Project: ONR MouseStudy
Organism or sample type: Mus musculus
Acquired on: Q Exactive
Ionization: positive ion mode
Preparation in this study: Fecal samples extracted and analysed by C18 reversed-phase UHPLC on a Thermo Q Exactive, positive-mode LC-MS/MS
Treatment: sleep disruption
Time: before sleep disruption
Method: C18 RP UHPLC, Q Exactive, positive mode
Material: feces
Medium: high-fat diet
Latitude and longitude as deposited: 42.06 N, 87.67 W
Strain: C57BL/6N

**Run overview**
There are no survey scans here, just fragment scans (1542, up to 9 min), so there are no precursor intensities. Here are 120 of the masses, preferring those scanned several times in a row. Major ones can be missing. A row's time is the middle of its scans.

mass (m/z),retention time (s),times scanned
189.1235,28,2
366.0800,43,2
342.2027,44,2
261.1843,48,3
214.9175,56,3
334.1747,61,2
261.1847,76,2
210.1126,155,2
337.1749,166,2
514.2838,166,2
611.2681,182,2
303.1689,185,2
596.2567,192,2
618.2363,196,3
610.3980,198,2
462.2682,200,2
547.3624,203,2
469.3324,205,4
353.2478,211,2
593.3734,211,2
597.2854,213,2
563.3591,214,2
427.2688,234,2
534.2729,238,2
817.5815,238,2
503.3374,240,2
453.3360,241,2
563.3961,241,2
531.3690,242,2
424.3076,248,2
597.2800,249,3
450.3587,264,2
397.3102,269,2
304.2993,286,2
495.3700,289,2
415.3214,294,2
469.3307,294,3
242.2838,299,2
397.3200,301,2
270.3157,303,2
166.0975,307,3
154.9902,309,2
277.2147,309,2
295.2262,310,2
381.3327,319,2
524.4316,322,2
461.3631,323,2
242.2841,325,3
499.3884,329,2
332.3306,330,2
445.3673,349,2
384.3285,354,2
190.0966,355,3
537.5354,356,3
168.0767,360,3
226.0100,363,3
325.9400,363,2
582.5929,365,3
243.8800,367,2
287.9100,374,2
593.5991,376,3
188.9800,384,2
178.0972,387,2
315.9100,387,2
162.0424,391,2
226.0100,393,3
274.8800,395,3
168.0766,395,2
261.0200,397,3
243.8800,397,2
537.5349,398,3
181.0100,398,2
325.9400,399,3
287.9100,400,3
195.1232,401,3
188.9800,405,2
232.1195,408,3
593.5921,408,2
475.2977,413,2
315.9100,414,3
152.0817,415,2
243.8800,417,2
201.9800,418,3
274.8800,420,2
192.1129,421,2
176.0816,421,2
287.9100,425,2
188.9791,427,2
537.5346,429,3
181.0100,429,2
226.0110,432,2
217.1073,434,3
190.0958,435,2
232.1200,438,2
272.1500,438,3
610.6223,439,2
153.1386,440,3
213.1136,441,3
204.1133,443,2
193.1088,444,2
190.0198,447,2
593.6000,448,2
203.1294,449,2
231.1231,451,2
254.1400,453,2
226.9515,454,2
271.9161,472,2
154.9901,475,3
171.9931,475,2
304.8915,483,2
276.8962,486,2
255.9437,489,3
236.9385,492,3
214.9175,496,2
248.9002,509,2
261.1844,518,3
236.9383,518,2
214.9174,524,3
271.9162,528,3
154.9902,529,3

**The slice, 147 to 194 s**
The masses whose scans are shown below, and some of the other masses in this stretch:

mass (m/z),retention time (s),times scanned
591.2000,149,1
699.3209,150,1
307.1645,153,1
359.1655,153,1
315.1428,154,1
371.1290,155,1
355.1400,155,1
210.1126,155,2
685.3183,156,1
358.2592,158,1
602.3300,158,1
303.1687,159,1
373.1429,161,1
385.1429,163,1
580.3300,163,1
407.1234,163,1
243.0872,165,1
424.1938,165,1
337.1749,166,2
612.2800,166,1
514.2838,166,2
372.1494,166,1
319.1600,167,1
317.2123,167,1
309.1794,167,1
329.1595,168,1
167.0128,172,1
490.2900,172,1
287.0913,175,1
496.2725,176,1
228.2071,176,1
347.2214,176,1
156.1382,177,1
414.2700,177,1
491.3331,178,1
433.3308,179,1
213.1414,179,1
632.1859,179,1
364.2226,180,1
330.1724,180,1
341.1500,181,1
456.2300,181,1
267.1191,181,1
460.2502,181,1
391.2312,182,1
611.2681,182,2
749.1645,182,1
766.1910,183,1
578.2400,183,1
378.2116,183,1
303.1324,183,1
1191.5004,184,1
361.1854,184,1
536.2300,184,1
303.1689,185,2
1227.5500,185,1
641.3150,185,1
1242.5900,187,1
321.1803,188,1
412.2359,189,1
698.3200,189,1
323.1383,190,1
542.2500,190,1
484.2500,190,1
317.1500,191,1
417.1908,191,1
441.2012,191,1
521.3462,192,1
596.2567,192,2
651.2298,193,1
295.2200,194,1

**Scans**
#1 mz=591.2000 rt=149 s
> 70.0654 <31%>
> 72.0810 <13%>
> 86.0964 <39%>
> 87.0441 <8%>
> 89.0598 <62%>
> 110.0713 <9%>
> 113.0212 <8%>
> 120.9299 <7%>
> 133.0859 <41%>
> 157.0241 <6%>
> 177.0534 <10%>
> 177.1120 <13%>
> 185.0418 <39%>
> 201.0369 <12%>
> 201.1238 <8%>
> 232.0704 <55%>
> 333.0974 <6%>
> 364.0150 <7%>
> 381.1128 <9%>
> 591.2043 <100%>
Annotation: By mass alone: 89.0598 C4H9O2+, 87.0441 C4H7O2+, 86.0964 C5H12N+, 72.0810 C4H10N+, 70.0654 C4H8N+. Often a marker: 89.0598 (polyethylene glycol unit), 86.0964 (leucine or isoleucine immonium), 70.0654 (proline immonium); isomers are possible. Formula: undetermined. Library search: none.

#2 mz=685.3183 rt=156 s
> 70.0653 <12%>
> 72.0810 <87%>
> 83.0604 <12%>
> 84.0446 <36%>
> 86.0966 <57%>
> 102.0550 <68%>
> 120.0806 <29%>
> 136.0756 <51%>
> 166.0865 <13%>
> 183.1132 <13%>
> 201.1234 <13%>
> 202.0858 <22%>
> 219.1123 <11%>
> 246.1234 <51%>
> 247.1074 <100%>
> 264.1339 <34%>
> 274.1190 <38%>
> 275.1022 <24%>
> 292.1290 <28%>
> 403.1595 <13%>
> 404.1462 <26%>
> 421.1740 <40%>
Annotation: Likely formula C33H44N6O10 ([M+H]+, ion C33H45N6O10+). Class: Carboxylic acids and derivatives.
Ranked candidates for C33H44N6O10 [M+H]+: 0.23 CC(C)C(NC(=O)C(CCC(=O)O)NC(=O)C(Cc1ccc(O)cc1)NC(=O)C(N)CCC(N)=O)C(=O)NC(Cc1ccccc1)C(=O)O (in silico); 0.77 other
Annotated peaks: 70.0653: C4H8N+; 72.0810: C4H10N+; 83.0604: C4H7N2+; 84.0446: C4H6NO+; 86.0966: C5H12N+; 102.0550: C4H8NO2+; 120.0806: C8H10N+; 136.0756: C8H10NO+; 166.0865: C9H12NO2+; 183.1132: C9H15N2O2+; 201.1234: C9H17N2O3+; 202.0858: C12H12NO2+; 219.1123: C12H15N2O2+; 246.1234: C13H16N3O2+; 247.1074: C13H15N2O3+; 264.1339: C13H18N3O3+; 274.1190: C14H16N3O3+; 292.1290: C14H18N3O4+; 404.1462: C19H22N3O7+

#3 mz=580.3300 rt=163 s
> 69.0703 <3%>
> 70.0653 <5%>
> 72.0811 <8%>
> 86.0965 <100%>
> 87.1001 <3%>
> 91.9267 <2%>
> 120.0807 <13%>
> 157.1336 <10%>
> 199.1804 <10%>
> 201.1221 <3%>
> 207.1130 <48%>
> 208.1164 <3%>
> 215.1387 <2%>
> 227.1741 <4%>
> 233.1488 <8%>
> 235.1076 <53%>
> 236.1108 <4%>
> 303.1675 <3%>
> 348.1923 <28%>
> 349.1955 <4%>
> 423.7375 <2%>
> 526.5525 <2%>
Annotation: Likely formula C28H45N5O8 ([M+H]+, ion C28H46N5O8+).
Annotated peaks: 70.0653: C4H8N+; 72.0811: C4H10N+; 86.0965: C5H12N+; 120.0807: C8H10N+; 157.1336: C8H17N2O+; 199.1804: C11H23N2O+; 207.1130: C11H15N2O2+; 233.1488: C10H21N2O4+; 235.1076: C12H15N2O3+; 348.1923: C18H26N3O4+

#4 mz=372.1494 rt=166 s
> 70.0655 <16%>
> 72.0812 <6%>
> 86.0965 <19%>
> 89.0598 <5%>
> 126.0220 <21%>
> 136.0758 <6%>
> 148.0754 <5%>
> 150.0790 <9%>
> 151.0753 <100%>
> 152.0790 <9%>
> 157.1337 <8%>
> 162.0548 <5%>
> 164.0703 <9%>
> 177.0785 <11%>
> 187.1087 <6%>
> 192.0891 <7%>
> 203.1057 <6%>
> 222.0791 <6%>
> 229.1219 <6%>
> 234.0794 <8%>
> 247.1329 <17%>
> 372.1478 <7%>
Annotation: Likely formula C17H25NO6S ([M+H]+, ion C17H26NO6S+). Class: Benzopyrans.
Ranked candidates for C17H25NO6S [M+H]+: 0.17 Cc1c(O)cc2c(c1C)OC(C)(CCC(=O)NCCS(=O)(=O)O)CC2 (in silico); 0.83 other
Annotated peaks: 70.0655: C4H8N+; 72.0812: C4H10N+; 86.0965: C5H12N+; 89.0598: C4H9O2+; 126.0220: C2H8NO3S+; 136.0758: C8H10NO+; 148.0754: C9H10NO+; 151.0753: C9H11O2+; 162.0548: C9H8NO2+; 164.0703: C9H10NO2+; 177.0785: C10H11NO2+•; 203.1057: C13H15O2+; 222.0791: C8H16NO4S+; 229.1219: C15H17O2+; 234.0794: C9H16NO4S+; 247.1329: C15H19O3+; 372.1478: precursor

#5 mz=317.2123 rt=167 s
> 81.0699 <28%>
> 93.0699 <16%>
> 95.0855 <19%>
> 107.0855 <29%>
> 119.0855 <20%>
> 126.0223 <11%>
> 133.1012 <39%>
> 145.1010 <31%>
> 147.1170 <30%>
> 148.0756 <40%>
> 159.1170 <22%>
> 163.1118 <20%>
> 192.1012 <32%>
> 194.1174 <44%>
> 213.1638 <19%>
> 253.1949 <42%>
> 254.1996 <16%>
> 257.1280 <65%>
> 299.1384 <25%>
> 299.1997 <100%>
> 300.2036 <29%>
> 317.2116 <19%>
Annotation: Ion formula C20H29O3+; adduct and structure open.
Annotated peaks: 81.0699: C6H9+; 93.0699: C7H9+; 95.0855: C7H11+; 107.0855: C8H11+; 119.0855: C9H11+; 133.1012: C10H13+; 145.1010: C11H13+; 147.1170: C11H15+; 159.1170: C12H15+; 163.1118: C11H15O+; 213.1638: C16H21+; 253.1949: C19H25+ loss of CH2O2 + H2O; 299.1997: C20H27O2+ loss of H2O; 317.2116: precursor

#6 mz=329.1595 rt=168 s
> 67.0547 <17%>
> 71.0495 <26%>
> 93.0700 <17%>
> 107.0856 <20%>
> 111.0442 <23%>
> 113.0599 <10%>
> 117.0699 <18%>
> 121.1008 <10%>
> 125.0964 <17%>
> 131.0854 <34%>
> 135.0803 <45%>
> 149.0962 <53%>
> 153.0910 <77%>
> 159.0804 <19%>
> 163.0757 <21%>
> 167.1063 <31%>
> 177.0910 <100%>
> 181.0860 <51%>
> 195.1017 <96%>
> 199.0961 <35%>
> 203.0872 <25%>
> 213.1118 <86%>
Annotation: Ion formula C16H25O7+; adduct and structure open.
Annotated peaks: 67.0547: C5H7+; 71.0495: C4H7O+; 93.0700: C7H9+; 107.0856: C8H11+; 111.0442: C6H7O2+; 113.0599: C6H9O2+; 117.0699: C9H9+; 121.1008: C9H13+; 125.0964: C8H13O+; 131.0854: C10H11+; 135.0803: C9H11O+; 149.0962: C10H13O+; 153.0910: C9H13O2+; 159.0804: C11H11O+; 163.0757: C10H11O2+; 167.1063: C10H15O2+; 177.0910: C11H13O2+; 181.0860: C10H13O3+; 195.1017: C11H15O3+; 199.0961: C10H15O4+; 213.1118: C11H17O4+

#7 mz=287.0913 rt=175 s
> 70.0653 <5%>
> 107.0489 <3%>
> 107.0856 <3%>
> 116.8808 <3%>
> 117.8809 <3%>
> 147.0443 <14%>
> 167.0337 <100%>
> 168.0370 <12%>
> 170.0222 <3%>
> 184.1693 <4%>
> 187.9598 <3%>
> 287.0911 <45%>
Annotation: [M+H]+ of C16H14O5, probably Sakuranetin, COc1cc(O)c2c(c1)OC(c1ccc(O)cc1)CC2=O. Class: Flavonoids.
Ranked candidates for C16H14O5 [M+H]+: 0.71 Sakuranetin, COc1cc(O)c2c(c1)OC(c1ccc(O)cc1)CC2=O; 0.29 other
Annotated peaks: 147.0443: C9H7O2+; 167.0337: C8H7O4+; 287.0911: precursor

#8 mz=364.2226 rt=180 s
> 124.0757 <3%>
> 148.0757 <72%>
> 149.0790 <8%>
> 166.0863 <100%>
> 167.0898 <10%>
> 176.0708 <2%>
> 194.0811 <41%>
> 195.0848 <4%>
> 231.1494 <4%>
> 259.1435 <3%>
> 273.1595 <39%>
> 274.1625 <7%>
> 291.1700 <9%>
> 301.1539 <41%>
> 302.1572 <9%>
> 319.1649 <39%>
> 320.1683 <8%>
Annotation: Losses from the precursor: C2H7N to 319.1649, C3H9NO2 to 273.1595. Candidate ion formulas, none certain: C19H30N3O4+, score 0.38. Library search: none.

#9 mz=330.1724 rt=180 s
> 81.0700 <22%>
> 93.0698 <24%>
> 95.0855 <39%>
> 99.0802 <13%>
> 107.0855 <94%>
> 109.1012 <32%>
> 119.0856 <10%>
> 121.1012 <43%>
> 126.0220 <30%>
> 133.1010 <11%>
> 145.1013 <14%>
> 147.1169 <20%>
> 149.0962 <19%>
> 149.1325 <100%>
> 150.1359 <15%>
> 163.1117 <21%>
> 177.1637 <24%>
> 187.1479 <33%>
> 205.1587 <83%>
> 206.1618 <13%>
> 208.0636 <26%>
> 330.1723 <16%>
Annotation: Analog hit: FA 18:3 amide of taurine | [M+H]+ | delta -56.0626 | -C4H8. (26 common, 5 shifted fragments) Likely C16H27NO4S, observed as [M+H]+. Treat the relationship as a lead only.
Annotated peaks: 81.0700: C6H9+; 93.0698: C7H9+; 95.0855: C7H11+; 107.0855: C8H11+; 109.1012: C8H13+; 119.0856: C9H11+; 121.1012: C9H13+; 126.0220: C2H8NO3S+; 133.1010: C10H13+; 145.1013: C11H13+; 147.1169: C11H15+; 149.0962: C10H13O+; 149.1325: C11H17+; 163.1117: C11H15O+; 177.1637: C13H21+; 187.1479: C14H19+; 205.1587: C14H21O+; 330.1723: precursor

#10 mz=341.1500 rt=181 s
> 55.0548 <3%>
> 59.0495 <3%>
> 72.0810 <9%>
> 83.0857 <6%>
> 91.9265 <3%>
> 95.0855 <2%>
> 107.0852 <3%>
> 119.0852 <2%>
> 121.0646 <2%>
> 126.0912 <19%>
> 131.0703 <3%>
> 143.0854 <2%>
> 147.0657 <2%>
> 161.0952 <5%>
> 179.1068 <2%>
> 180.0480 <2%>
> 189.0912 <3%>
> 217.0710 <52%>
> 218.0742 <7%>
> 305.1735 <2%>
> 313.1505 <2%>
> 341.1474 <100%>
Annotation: By mass alone: 107.0852 C8H11+, 83.0857 C6H11+, 72.0810 C4H10N+, 59.0495 C3H7O+, 55.0548 C4H7+. Formula: undetermined. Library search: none.

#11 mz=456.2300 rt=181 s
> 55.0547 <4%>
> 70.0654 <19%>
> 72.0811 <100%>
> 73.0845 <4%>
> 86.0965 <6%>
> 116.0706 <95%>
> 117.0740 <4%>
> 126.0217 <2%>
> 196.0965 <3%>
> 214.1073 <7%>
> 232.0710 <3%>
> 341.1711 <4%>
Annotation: By mass alone: 116.0706 C5H10NO2+, 86.0965 C5H12N+, 72.0811 C4H10N+, 70.0654 C4H8N+. Often a marker: 70.0654 (proline immonium); isomers are possible. Candidate ion formulas, none certain: C25H34N3O3S+, score 0.34. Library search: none.

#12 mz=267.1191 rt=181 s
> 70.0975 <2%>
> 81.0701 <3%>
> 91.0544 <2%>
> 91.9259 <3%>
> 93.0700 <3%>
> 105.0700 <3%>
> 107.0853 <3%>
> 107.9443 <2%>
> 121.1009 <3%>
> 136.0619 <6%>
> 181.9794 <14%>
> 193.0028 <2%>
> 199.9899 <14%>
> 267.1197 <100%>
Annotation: Best ion formula, uncertain: C12H20NaO5+. This ion alone may not settle the call.

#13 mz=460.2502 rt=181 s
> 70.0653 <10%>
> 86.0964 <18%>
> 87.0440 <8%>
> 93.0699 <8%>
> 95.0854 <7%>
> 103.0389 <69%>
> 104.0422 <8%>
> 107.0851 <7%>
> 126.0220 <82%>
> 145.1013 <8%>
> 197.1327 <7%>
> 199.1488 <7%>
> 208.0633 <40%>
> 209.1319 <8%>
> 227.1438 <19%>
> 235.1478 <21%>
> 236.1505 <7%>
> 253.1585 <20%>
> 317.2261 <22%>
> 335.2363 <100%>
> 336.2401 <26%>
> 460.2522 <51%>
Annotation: Best ion formula, uncertain: C26H38NO4S+.
Annotated peaks: 70.0653: C4H8N+; 86.0964: C5H12N+; 87.0440: C4H7O2+; 93.0699: C7H9+; 95.0854: C7H11+; 103.0389: C4H7O3+; 107.0851: C8H11+; 126.0220: C2H8NO3S+; 145.1013: C11H13+; 197.1327: C15H17+; 199.1488: C15H19+; 208.0633: C7H14NO4S+; 209.1319: C16H17+; 227.1438: C16H19O+; 235.1478: C18H19+; 253.1585: C18H21O+; 317.2261: C24H29+; 335.2363: C24H31O+; 460.2522: precursor

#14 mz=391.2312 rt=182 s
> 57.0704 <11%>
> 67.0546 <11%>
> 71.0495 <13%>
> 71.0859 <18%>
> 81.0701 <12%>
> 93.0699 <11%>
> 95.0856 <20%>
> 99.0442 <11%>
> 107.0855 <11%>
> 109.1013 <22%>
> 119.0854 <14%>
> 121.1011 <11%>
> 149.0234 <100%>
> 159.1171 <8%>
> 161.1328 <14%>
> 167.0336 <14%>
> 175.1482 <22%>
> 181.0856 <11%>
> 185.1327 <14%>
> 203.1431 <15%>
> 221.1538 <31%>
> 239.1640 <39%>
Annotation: Likely formula C19H34O8 ([M+H]+, ion C19H35O8+).
Annotated peaks: 57.0704: C4H9+; 67.0546: C5H7+; 71.0495: C4H7O+; 71.0859: C5H11+; 81.0701: C6H9+; 93.0699: C7H9+; 95.0856: C7H11+; 99.0442: C5H7O2+; 107.0855: C8H11+; 109.1013: C8H13+; 119.0854: C9H11+; 121.1011: C9H13+; 149.0234: C8H5O3+; 159.1171: C12H15+; 161.1328: C12H17+; 167.0336: C8H7O4+; 175.1482: C13H19+; 181.0856: C10H13O3+; 185.1327: C14H17+; 203.1431: C14H19O+; 239.1640: C14H23O3+

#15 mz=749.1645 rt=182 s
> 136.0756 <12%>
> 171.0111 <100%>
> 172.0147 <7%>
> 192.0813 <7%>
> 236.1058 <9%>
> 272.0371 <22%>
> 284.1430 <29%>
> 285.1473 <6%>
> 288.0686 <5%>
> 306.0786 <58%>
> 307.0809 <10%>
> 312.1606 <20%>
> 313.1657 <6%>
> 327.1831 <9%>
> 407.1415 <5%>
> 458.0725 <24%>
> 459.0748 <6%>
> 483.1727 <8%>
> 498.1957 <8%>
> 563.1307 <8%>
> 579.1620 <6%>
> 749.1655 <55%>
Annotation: Level 2: Acid Blue 9 | C37H36N2O9S3 | [M+H]+ | O=S(=O)(O)c1cccc(C[N+](CC)=C2C=CC(=C(c3ccc(N(CC)Cc4cccc(S(=O)(=O)[O-])c4)cc3)c3ccccc3S(=O)(=O)O)C=C2)c1. (Benzenoids / Benzene and substituted derivatives).
Annotated peaks: 136.0756: C8H10NO+; 171.0111: C7H7O3S+; 192.0813: C14H10N+; 236.1058: C16H14NO+; 272.0371: C14H10NO3S+; 284.1430: C21H18N+; 288.0686: C15H14NO3S+; 306.0786: C15H16NO4S+; 312.1606: C19H22NO3+; 483.1727: C29H27N2O3S+; 498.1957: C27H32NO6S+; 749.1655: precursor

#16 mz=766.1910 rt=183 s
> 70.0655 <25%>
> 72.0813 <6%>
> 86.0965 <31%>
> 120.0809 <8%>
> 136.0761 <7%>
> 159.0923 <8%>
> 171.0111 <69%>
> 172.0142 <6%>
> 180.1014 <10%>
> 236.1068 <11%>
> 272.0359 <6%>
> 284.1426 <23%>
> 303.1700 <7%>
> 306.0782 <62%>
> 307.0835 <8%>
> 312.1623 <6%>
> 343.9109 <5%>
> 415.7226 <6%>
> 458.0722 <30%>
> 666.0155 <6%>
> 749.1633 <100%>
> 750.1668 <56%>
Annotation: Appears at about the same time as scan 15, and the two masses fit one molecule, C37H36N2O9S3, as [M+H]+ there and [M+NH4]+ here. [M+NH4]+ of C37H36N2O9S3, probably Acid Blue 9, CCN(Cc1cccc(S(=O)(=O)O)c1)c1ccc(C(=C2C=CC(=[N+](CC)Cc3cccc(S(=O)(=O)[O-])c3)C=C2)c2ccccc2S(=O)(=O)O)cc1. Class: Benzene and substituted derivatives.
Ranked candidates for C37H36N2O9S3 [M+NH4]+: 0.74 Acid Blue 9, CCN(Cc1cccc(S(=O)(=O)O)c1)c1ccc(C(=C2C=CC(=[N+](CC)Cc3cccc(S(=O)(=O)[O-])c3)C=C2)c2ccccc2S(=O)(=O)O)cc1; 0.03 CCN(Cc1ccccc1S(=O)(=O)O)c1ccc(C(=C2C=CC(=[N+](CC)Cc3ccccc3S(=O)(=O)O)C=C2)c2ccccc2S(=O)(=O)[O-])cc1; 0.03 C.I. Acid Green 5, CCN(Cc1cccc(S(=O)(=O)O)c1)c1ccc(C(=C2C=CC(=[N+](CC)Cc3cccc(S(=O)(=O)[O-])c3)C=C2)c2ccc(S(=O)(=O)O)cc2)cc1; 0.20 other
Annotated peaks: 70.0655: C4H8N+; 72.0813: C4H10N+; 86.0965: C5H12N+; 120.0809: C8H10N+; 136.0761: C8H10NO+; 159.0923: C10H11N2+; 171.0111: C7H7O3S+; 180.1014: C10H14NO2+; 303.1700: C17H23N2O3+; 312.1623: C16H26NO3S+; 749.1633: C37H37N2O9S3+ loss of NH3

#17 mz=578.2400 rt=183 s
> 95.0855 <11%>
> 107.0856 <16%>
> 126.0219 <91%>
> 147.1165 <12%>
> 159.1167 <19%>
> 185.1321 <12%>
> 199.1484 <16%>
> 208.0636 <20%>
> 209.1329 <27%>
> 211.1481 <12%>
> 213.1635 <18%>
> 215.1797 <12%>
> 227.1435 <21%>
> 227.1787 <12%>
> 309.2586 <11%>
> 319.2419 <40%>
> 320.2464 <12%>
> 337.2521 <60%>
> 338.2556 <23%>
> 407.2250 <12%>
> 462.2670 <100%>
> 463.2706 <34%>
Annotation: [M+H-H2O]+ of C26H45NO10S2; a weak lead is 3-Sulfocholyltaurine, CC(CCC(=O)NCCS(=O)(=O)O)C1CCC2C3C(O)CC4CC(OS(=O)(=O)O)CCC4(C)C3CC(O)C12C or something close to it. Class: Steroids and steroid derivatives.
Ranked candidates: 0.20 3-Sulfocholyltaurine, CC(CCC(=O)NCCS(=O)(=O)O)C1CCC2C3C(O)CC4CC(OS(=O)(=O)O)CCC4(C)C3CC(O)C12C as [M+H-H2O]+; 0.07 CC(CCC(=O)NCCS(=O)(=O)O)C1CCC2C3C(OS(=O)(=O)O)CC4CC(O)CCC4(C)C3CC(O)C12C as [M+H-H2O]+; 0.06 CC(CCC(=O)NCCS(=O)(=O)O)C1CCC2C3C(O)C=C4CC(OS(=O)(=O)O)CCC4(C)C3CCC12C as [M+H]+; 0.67 other
Annotated peaks: 95.0855: C7H11+; 107.0856: C8H11+; 126.0219: C2H8NO3S+; 147.1165: C11H15+; 159.1167: C12H15+; 185.1321: C14H17+; 199.1484: C15H19+; 208.0636: C7H14NO4S+; 209.1329: C16H17+; 211.1481: C16H19+; 213.1635: C16H21+; 215.1797: C16H23+; 227.1435: C16H19O+; 227.1787: C17H23+; 309.2586: C23H33+; 319.2419: C24H31+; 337.2521: C24H33O+; 462.2670: C22H40NO9+

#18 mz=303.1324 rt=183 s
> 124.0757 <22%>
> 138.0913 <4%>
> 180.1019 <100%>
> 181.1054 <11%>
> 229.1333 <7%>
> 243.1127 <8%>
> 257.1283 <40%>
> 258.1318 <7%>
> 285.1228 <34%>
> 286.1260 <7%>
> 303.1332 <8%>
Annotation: Likely formula C16H18N2O4 ([M+H]+, ion C16H19N2O4+).
Ranked candidates for C16H18N2O4 [M+H]+: 0.17 C=CC1=C(C)C(=CC2=C(C)C(CCC(=O)O)C(=O)N2)NC1=O; 0.83 other
Annotated peaks: 124.0757: C7H10NO+; 180.1019: C10H14NO2+; 229.1333: C14H17N2O+ loss of C2H2O3; 243.1127: C14H15N2O2+ loss of C2H4O2; 257.1283: C15H17N2O2+ loss of CH2O2; 285.1228: C16H17N2O3+ loss of H2O; 303.1332: precursor

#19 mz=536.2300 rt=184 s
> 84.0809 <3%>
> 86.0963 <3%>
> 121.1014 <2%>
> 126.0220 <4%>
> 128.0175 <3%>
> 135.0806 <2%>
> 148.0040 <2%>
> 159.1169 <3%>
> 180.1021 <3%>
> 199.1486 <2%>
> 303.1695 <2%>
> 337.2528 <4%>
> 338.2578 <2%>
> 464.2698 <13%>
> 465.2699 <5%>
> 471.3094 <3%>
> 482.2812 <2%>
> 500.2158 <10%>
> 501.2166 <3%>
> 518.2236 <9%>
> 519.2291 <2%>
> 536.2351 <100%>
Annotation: By mass alone: 159.1169 C12H15+, 121.1014 C9H13+, 86.0963 C5H12N+, 84.0809 C5H10N+. Often a marker: 86.0963 (leucine or isoleucine immonium), 84.0809 (lysine or pipecolate immonium); isomers are possible. Formula: undetermined. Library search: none.

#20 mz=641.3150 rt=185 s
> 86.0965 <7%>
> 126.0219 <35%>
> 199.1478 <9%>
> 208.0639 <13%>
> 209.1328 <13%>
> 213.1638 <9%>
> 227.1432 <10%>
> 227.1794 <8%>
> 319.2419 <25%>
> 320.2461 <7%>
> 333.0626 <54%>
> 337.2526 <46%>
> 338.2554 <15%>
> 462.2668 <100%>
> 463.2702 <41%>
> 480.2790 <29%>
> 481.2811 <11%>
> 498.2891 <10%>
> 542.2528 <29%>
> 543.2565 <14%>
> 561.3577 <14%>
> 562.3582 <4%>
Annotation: Losses from the precursor: SO3 to 561.3577. By mass alone: 86.0965 C5H12N+. Formula: undetermined. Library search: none.

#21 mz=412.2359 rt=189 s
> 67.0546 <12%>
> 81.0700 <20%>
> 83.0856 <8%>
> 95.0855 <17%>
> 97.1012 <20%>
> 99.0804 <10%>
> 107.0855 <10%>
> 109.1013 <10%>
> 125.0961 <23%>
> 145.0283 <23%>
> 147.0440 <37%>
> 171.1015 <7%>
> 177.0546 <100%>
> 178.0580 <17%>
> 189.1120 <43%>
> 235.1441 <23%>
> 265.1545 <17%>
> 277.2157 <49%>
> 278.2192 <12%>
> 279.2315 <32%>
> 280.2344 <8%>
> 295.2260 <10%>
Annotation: Best ion formula, uncertain: C18H38NO7S+. A better scan would help confirm this.
Annotated peaks: 67.0546: C5H7+; 81.0700: C6H9+; 83.0856: C6H11+; 95.0855: C7H11+; 97.1012: C7H13+; 99.0804: C6H11O+; 107.0855: C8H11+; 109.1013: C8H13+; 125.0961: C8H13O+; 145.0283: C9H5O2+; 147.0440: C9H7O2+; 171.1015: C9H15O3+; 177.0546: C10H9O3+; 189.1120: C9H17O4+

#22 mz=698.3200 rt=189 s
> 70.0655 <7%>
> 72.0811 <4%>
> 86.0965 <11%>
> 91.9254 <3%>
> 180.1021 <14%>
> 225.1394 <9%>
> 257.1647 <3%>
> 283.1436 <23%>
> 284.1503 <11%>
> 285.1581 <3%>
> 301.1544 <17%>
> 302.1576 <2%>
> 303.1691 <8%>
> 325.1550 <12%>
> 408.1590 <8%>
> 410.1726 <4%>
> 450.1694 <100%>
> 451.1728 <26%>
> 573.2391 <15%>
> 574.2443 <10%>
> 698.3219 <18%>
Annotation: Likely formula C35H47N5O8S ([M+H]+, ion C35H48N5O8S+). Class: Tetrapyrroles and derivatives.
Annotated peaks: 70.0655: C4H8N+; 72.0811: C4H10N+; 86.0965: C5H12N+; 180.1021: C10H14NO2+; 408.1590: C19H26N3O5S+; 450.1694: C21H28N3O6S+; 698.3219: precursor

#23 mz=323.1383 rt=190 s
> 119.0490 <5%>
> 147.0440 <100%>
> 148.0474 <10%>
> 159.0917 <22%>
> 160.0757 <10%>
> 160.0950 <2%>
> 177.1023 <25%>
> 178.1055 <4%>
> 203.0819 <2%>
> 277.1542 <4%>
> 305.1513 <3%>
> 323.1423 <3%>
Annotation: N-(p-Coumaroyl) serotonin, O=C(C=Cc1ccc(O)cc1)NCCc1c[nH]c2ccc(O)cc12; C19H18N2O3, [M+H]+. No standard was run. Class: Indoles and derivatives.
Ranked candidates for C19H18N2O3 [M+H]+: 0.93 N-(p-Coumaroyl) serotonin, O=C(C=Cc1ccc(O)cc1)NCCc1c[nH]c2ccc(O)cc12; 0.07 other
Annotated peaks: 119.0490: C8H7O+ (*C=Cc1ccc(O)cc1); 147.0440: C9H7O2+ coumaroyl acylium; 159.0917: C10H11N2+; 160.0757: C10H10NO+ (*CCc1c[nH]c2ccc(O)cc12); 177.1023: C10H13N2O+ (*NCCc1c[nH]c2ccc(O)cc12); 323.1423: precursor

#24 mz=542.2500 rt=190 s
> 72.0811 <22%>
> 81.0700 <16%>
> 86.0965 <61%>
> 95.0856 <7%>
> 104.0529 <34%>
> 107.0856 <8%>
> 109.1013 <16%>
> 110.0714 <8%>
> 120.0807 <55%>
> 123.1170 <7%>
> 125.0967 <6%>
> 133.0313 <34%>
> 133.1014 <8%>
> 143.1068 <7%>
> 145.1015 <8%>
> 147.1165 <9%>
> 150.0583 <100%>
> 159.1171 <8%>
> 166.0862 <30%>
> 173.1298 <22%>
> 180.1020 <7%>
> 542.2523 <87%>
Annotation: By mass alone: 159.1171 C12H15+, 147.1165 C11H15+, 145.1015 C11H13+, 133.1014 C10H13+, 125.0967 C8H13O+, 123.1170 C9H15+, 120.0807 C8H10N+, 109.1013 C8H13+, 107.0856 C8H11+, 95.0856 C7H11+, 86.0965 C5H12N+, 81.0700 C6H9+, 72.0811 C4H10N+. Often a marker: 120.0807 (phenylalanine immonium), 86.0965 (leucine or isoleucine immonium); isomers are possible. Formula: undetermined. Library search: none.

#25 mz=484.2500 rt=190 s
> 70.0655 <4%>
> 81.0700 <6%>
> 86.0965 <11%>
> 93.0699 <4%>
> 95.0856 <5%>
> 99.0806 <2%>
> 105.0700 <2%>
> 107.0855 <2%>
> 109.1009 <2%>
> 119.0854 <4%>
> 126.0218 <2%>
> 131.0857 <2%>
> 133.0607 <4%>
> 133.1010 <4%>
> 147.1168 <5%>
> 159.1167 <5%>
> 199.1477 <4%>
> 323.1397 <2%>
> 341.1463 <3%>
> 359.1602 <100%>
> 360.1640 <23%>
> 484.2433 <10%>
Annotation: By mass alone: 159.1167 C12H15+, 147.1168 C11H15+, 86.0965 C5H12N+, 81.0700 C6H9+. Formula: undetermined. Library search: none.

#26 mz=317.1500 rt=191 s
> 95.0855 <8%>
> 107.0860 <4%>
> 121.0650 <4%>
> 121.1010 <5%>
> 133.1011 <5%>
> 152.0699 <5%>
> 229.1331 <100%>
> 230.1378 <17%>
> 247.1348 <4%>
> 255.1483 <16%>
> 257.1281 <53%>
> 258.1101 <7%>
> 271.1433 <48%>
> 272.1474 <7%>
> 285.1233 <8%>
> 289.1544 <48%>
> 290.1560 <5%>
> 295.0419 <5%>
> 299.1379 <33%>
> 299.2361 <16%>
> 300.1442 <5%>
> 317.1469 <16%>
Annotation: Likely formula C17H20N2O4 ([M+H]+, ion C17H21N2O4+). Class: Tetrapyrroles and derivatives.
Ranked candidates for C17H20N2O4 [M+H]+: 0.11 CCC1=C(C)C(=O)NC1=Cc1[nH]c(C=O)c(CCC(=O)O)c1C (in silico); 0.05 CCC1=C(C)C(=Cc2[nH]c(C=O)c(CCC(=O)O)c2C)NC1=O (in silico); 0.84 other
Annotated peaks: 95.0855: C7H11+; 107.0860: C8H11+; 121.0650: C8H9O+; 121.1010: C9H13+; 133.1011: C10H13+; 152.0699: C8H10NO2+; 229.1331: C14H17N2O+ loss of C3H4O3; 255.1483: C16H19N2O+ loss of CH2O3; 257.1281: C15H17N2O2+ loss of C2H4O2; 271.1433: C16H19N2O2+ loss of CH2O2; 285.1233: C16H17N2O3+ loss of CH4O; 289.1544: C16H21N2O3+ loss of CO; 299.1379: C17H19N2O3+ loss of H2O; 317.1469: precursor

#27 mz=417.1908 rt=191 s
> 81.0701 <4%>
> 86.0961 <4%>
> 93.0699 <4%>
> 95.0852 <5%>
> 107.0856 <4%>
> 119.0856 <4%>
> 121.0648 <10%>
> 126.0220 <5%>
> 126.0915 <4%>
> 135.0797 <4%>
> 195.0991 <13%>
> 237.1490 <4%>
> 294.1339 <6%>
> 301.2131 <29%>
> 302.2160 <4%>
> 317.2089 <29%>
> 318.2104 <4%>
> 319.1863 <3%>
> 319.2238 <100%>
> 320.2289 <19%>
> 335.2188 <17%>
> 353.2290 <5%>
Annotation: Best ion formula, uncertain: C18H34NaO7S+.
Ranked candidates for C18H34O7S [M+Na]+: 0.08 8-(3-octyloxiran-2-yl)-8-sulfooctaneperoxoic acid, CCCCCCCCC1OC1C(CCCCCCC(=O)OO)S(=O)(=O)O; 0.07 9-(3-heptyloxiran-2-yl)-9-sulfononaneperoxoic acid, CCCCCCCC1OC1C(CCCCCCCC(=O)OO)S(=O)(=O)O; 0.06 10-hydroxy-11-(3-pentyloxiran-2-yl)-9-sulfoundecanoic acid, CCCCCC1OC1CC(O)C(CCCCCCCC(=O)O)S(=O)(=O)O; 0.79 other
Annotated peaks: 81.0701: C6H9+; 95.0852: C7H11+; 121.0648: C8H9O+; 135.0797: C9H11O+; 195.0991: C9H16NaO3+; 319.2238: C18H32NaO3+ loss of H2O4S; 335.2188: C18H32NaO4+ loss of H2O3S; 353.2290: C18H34NaO5+ loss of O2S

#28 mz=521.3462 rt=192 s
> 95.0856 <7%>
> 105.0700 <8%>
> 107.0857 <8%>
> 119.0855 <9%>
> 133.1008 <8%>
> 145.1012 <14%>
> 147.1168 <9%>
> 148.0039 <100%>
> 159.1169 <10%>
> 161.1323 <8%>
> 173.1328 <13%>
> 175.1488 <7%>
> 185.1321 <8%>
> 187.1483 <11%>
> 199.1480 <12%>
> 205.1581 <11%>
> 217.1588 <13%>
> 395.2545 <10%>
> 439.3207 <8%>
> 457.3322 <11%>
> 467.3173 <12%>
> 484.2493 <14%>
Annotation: Ion formula C30H49O7+; adduct and structure open. Some main peaks are unassigned, so the spectrum may be mixed.

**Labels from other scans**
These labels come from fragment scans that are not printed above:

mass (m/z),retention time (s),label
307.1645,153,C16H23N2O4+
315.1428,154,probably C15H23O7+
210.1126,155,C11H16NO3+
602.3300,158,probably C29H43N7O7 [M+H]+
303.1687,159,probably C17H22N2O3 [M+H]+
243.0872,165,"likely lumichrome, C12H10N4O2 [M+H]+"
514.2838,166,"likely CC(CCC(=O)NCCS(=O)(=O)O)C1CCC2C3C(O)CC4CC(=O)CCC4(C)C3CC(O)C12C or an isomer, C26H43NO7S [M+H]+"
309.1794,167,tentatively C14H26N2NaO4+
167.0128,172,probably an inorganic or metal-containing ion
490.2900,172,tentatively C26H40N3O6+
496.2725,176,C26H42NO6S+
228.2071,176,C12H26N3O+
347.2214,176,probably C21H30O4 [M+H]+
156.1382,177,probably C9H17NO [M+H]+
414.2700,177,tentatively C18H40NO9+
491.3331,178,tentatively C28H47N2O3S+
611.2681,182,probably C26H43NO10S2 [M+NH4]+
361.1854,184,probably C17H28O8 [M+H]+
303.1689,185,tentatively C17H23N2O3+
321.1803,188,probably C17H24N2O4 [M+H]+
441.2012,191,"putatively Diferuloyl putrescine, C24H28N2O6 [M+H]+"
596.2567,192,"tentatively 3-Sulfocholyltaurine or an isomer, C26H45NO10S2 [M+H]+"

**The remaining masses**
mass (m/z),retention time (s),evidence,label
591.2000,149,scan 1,not assigned
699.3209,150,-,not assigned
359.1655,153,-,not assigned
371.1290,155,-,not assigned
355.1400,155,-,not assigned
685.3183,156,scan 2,probably C33H44N6O10 [M+H]+
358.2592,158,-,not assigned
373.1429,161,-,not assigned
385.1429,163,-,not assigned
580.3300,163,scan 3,probably C28H45N5O8 [M+H]+
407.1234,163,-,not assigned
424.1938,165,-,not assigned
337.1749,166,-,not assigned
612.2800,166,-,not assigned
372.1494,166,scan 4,probably C17H25NO6S [M+H]+
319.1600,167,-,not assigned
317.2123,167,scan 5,C20H29O3+
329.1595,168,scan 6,C16H25O7+
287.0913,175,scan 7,"likely Sakuranetin, C16H14O5 [M+H]+"
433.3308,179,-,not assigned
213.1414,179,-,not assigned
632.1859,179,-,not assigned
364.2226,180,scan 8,not assigned
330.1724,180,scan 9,probably C16H27NO4S [M+H]+
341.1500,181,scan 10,not assigned
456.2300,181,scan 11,not assigned
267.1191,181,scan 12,tentatively C12H20NaO5+
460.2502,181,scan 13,tentatively C26H38NO4S+
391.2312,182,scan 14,probably C19H34O8 [M+H]+
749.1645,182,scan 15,"putatively Acid Blue 9, C37H36N2O9S3 [M+H]+, usually a lab contaminant"
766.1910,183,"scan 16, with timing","probably [M+NH4]+ of the molecule that gives 749.1645 (putatively Acid Blue 9), usually a lab contaminant"
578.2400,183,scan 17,"tentatively 3-Sulfocholyltaurine or an isomer, C26H45NO10S2 [M+H-H2O]+"
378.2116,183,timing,probably [M+NH4]+ of the molecule that gives 361.1854 (C17H28O8)
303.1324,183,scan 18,probably C16H18N2O4 [M+H]+
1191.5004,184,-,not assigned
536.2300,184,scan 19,not assigned
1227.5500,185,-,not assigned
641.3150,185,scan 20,not assigned
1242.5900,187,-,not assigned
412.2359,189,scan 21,tentatively C18H38NO7S+
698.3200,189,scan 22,probably C35H47N5O8S [M+H]+
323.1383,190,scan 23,"N-(p-Coumaroyl) serotonin, C19H18N2O3 [M+H]+"
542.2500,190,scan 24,not assigned
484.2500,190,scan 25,not assigned
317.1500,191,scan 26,probably C17H20N2O4 [M+H]+
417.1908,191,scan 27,tentatively C18H34NaO7S+
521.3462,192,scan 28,probably C30H49O7+ (the spectrum may be mixed)
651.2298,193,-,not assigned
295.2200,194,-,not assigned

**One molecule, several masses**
- At 182 s, 2 masses probably come from one molecule, putatively Acid Blue 9 (C37H36N2O9S3), usually a lab contaminant: 749.1645 [M+H]+ and 766.1910 [M+NH4]+.
- At 184 s, 2 masses probably come from one molecule, C17H28O8: 361.1854 [M+H]+ and 378.2116 [M+NH4]+.